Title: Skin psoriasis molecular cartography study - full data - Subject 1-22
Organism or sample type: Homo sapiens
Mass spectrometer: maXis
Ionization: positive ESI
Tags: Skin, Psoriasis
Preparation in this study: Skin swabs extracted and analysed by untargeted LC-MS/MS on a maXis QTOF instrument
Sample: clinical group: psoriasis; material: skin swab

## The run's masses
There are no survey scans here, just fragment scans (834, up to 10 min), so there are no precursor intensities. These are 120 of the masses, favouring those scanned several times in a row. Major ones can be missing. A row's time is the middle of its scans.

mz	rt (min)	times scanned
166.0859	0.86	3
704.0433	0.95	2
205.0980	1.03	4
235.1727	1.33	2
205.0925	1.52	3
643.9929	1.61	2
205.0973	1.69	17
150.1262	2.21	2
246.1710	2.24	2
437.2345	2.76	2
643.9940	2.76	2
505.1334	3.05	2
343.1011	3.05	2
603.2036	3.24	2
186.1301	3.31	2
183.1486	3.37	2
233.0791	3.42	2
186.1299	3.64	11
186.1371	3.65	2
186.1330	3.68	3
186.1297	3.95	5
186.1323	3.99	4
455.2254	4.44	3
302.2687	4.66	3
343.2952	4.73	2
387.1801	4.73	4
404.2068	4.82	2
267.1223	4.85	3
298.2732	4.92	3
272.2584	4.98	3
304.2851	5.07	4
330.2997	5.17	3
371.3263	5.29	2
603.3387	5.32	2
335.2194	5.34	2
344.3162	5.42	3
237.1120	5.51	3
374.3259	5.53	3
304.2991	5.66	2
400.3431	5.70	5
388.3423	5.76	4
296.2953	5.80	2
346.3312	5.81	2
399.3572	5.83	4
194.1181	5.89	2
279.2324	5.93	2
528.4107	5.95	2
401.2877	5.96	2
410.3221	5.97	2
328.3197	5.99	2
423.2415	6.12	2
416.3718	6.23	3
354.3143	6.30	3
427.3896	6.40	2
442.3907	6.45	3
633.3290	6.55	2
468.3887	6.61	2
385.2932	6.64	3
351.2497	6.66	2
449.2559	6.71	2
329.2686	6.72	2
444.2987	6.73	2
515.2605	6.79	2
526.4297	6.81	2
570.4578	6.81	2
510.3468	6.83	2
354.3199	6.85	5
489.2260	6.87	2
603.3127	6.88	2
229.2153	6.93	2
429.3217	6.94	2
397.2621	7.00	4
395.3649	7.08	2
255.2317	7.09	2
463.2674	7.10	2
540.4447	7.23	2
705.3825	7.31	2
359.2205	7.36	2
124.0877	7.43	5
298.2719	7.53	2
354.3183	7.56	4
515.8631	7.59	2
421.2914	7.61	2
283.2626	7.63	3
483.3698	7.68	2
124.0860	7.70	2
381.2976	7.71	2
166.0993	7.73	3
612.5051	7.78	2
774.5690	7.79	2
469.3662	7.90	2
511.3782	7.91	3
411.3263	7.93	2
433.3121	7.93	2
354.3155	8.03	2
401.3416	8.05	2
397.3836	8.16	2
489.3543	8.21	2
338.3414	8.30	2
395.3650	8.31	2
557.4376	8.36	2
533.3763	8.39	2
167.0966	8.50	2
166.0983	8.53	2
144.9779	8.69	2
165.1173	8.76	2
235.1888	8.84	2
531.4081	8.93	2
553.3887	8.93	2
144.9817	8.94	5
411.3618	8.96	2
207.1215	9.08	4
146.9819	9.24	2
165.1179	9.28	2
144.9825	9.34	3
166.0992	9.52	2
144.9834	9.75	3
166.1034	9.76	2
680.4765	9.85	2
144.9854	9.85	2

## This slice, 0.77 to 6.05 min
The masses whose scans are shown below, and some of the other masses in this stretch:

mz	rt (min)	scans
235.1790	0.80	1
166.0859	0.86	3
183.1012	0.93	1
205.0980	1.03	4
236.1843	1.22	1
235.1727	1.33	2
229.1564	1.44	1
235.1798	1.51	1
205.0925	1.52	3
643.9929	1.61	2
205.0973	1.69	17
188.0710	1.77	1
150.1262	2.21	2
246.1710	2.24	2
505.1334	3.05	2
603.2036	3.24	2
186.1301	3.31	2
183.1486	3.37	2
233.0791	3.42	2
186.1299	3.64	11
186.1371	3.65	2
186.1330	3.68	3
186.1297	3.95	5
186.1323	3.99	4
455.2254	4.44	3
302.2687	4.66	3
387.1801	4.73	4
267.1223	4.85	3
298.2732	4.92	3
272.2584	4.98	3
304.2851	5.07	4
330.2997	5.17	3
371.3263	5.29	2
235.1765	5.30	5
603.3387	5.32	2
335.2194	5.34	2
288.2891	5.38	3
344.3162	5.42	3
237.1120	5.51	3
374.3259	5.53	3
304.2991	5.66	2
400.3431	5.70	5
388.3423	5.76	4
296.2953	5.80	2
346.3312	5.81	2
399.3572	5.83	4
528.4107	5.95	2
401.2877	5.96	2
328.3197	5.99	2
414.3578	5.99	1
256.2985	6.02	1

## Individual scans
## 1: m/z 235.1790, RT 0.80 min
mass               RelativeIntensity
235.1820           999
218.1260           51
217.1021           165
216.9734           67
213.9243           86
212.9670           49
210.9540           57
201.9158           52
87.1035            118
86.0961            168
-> Best ion formula, uncertain: C14H23N2O+.

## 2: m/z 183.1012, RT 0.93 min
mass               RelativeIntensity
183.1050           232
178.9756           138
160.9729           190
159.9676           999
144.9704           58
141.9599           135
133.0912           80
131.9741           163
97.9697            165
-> Reads as inorganic or metal-containing ion.

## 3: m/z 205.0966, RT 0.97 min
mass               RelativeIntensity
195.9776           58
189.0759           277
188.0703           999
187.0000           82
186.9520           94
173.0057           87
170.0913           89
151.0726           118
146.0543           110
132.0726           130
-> Likely formula C11H12N2O2 ([M+H]+, ion C11H13N2O2+).
Annotated peaks: 188.0703 C11H10NO2+

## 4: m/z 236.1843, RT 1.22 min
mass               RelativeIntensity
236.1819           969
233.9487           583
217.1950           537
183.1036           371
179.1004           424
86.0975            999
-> Best ion formula, uncertain: C14H23N2O+. The selected precursor is its M+1 isotope peak.

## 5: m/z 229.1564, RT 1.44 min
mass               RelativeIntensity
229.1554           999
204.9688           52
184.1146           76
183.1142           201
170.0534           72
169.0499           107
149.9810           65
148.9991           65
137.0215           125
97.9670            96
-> The ion is C11H21N2O3+. This scan alone may not settle the call.

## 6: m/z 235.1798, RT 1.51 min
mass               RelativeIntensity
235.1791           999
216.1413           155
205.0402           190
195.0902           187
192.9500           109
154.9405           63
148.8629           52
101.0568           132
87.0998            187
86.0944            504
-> Likely formula C14H22N2O ([M+H]+, ion C14H23N2O+). Much of the strong signal is not assigned to this ion.

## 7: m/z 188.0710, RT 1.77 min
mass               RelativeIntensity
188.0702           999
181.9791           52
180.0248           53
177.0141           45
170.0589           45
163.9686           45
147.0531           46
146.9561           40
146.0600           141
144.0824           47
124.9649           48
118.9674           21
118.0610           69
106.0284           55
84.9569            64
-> The ion is C11H10NO2+.

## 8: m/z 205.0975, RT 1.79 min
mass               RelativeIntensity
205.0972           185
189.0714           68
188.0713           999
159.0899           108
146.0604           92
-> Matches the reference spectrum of Tryptophan. Formula C11H12N2O2, ion [M+H]+, structure NC(Cc1c[nH]c2ccccc12)C(=O)O. Alternative with the same formula: O=C(O)CNCc1c[nH]c2ccccc12. (Organoheterocyclic compounds > Indoles and derivatives).
Annotated peaks: 146.0604 C9H8NO+; 188.0713 C11H10NO2+; 205.0972 C11H13N2O2+ precursor

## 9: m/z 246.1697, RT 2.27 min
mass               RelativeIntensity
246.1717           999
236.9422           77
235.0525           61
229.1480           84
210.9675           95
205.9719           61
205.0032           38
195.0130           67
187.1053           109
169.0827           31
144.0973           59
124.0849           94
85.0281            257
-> Best ion formula, uncertain: C12H24NO4+.

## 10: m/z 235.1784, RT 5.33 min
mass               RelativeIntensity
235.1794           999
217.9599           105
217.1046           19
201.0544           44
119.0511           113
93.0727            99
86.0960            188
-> Best ion formula, uncertain: C14H23N2O+. This scan alone may not settle the call.

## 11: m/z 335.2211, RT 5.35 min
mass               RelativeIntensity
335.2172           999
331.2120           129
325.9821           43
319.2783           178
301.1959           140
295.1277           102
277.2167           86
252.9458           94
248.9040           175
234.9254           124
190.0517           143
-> Best ion formula, uncertain: C18H32NaO4+. This scan alone may not settle the call.

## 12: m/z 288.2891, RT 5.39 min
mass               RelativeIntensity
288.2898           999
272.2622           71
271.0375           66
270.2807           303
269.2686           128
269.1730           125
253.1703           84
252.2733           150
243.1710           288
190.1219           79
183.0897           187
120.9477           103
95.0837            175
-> Likely formula C17H37NO2 ([M+H]+, ion C17H38NO2+).

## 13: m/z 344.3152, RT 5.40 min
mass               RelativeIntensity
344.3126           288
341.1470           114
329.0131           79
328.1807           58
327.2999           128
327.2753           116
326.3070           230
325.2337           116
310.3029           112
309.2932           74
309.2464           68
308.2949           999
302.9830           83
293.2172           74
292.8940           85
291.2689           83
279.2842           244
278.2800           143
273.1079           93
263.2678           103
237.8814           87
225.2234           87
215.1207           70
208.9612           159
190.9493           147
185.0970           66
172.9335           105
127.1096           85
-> Likely formula C20H41NO3 ([M+H]+, ion C20H42NO3+).

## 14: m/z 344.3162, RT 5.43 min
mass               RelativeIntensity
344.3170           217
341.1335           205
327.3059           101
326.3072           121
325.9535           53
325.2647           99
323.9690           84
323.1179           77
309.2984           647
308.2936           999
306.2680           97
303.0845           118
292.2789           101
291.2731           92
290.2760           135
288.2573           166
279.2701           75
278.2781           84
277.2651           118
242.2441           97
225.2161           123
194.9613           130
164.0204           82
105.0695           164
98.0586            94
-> Likely formula C20H41NO3 ([M+H]+, ion C20H42NO3+). Much of the strong signal is not assigned to this ion.

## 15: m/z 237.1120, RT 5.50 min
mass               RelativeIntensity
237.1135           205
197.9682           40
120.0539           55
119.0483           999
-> The ion is C13H17O4+. This scan alone may not settle the call.
Annotated peaks: 119.0483 C8H7O+; 237.1135 C13H17O4+ precursor

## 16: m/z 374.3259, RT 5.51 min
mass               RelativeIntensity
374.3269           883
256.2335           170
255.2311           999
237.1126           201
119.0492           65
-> Tentatively bis(2-hydroxyethyl)-methyl-(2-tetradecanoyloxyethyl)azanium, CCCCCCCCCCCCCC(=O)OCC[N+](C)(CCO)CCO or a related isomer (C21H44NO4, [M]+).
Annotated peaks: 119.0492 C8H7O+; 255.2311 C16H31O2+; 374.3269 C21H44NO4+ precursor

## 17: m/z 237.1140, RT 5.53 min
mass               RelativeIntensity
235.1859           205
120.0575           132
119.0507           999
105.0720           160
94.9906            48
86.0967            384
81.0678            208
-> Precursor loses C5H8O4 to 105.0720. Tentative formulas, best first: C13H18ClN2+ 0.13.

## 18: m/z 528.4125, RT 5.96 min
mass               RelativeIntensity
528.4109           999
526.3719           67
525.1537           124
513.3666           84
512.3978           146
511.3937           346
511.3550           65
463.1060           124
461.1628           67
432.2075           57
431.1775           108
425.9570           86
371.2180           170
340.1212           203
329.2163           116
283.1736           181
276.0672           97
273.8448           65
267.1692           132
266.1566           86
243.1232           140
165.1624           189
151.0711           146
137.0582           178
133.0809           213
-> Best ion formula, uncertain: C26H58NO9+. This scan alone may not settle the call.

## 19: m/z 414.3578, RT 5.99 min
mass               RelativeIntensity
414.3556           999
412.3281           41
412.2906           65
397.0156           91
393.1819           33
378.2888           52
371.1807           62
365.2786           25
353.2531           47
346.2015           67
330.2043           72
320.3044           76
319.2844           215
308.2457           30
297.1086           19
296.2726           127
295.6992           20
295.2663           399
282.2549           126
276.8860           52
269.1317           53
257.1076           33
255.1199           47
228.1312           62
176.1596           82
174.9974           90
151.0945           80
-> Best ion formula, uncertain: C24H48NO4+.

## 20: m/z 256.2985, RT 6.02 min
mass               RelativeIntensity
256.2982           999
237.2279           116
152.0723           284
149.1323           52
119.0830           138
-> Best ion formula, uncertain: C17H38N+.

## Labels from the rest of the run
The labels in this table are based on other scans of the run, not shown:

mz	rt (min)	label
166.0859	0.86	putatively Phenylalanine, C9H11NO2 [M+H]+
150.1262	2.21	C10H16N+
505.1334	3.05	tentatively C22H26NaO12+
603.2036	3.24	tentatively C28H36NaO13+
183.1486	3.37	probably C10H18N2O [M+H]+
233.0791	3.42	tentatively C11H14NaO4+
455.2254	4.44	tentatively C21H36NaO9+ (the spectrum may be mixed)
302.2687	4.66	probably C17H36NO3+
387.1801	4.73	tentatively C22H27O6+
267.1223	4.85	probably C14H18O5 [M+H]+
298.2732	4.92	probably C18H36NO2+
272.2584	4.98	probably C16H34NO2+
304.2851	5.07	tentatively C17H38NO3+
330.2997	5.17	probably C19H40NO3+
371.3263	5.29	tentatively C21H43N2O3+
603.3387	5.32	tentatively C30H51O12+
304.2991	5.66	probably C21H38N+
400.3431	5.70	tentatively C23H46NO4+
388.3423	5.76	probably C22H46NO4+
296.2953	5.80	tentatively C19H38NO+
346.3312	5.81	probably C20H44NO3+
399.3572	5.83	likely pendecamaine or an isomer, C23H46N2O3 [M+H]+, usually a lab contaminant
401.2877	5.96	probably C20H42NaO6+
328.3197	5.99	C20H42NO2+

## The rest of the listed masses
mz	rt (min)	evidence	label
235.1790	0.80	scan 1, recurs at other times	tentatively C14H23N2O+ (perhaps background, or a peak's tail)
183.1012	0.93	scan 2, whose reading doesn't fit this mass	unassigned
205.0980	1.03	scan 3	probably C11H12N2O2 [M+H]+
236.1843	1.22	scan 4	perhaps an isotope peak of C14H23N2O+
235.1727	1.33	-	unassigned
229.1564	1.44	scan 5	probably C11H21N2O3+
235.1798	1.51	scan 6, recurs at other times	probably C14H22N2O [M+H]+ (the spectrum may be mixed) (perhaps background, or a peak's tail)
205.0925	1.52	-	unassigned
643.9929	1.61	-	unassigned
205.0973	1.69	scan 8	putatively Tryptophan or an isomer, C11H12N2O2 [M+H]+
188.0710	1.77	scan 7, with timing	probably [M+H-NH3]+ of the molecule that gives 205.0973 (putatively Tryptophan or an isomer)
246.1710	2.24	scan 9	tentatively C12H24NO4+
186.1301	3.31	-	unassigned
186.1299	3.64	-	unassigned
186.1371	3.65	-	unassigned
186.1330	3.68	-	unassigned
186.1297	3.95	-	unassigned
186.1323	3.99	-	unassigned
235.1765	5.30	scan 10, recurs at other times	tentatively C14H23N2O+ (perhaps background, or a peak's tail)
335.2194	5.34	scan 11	tentatively C18H32NaO4+
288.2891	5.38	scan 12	probably C17H37NO2 [M+H]+
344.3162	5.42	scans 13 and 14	probably C20H41NO3 [M+H]+
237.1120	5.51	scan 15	probably C13H17O4+
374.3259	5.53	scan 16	tentatively bis(2-hydroxyethyl)-methyl-(2-tetradecanoyloxyethyl)azanium or an isomer, C21H44NO4 [M]+, usually a lab contaminant
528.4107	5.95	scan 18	tentatively C26H58NO9+
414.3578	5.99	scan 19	tentatively C24H48NO4+
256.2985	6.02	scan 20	tentatively C17H38N+

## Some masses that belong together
- At 1.69 min, 2 masses probably come from one molecule, putatively Tryptophan or an isomer (C11H12N2O2): 205.0973 [M+H]+ and 188.0710 [M+H-NH3]+.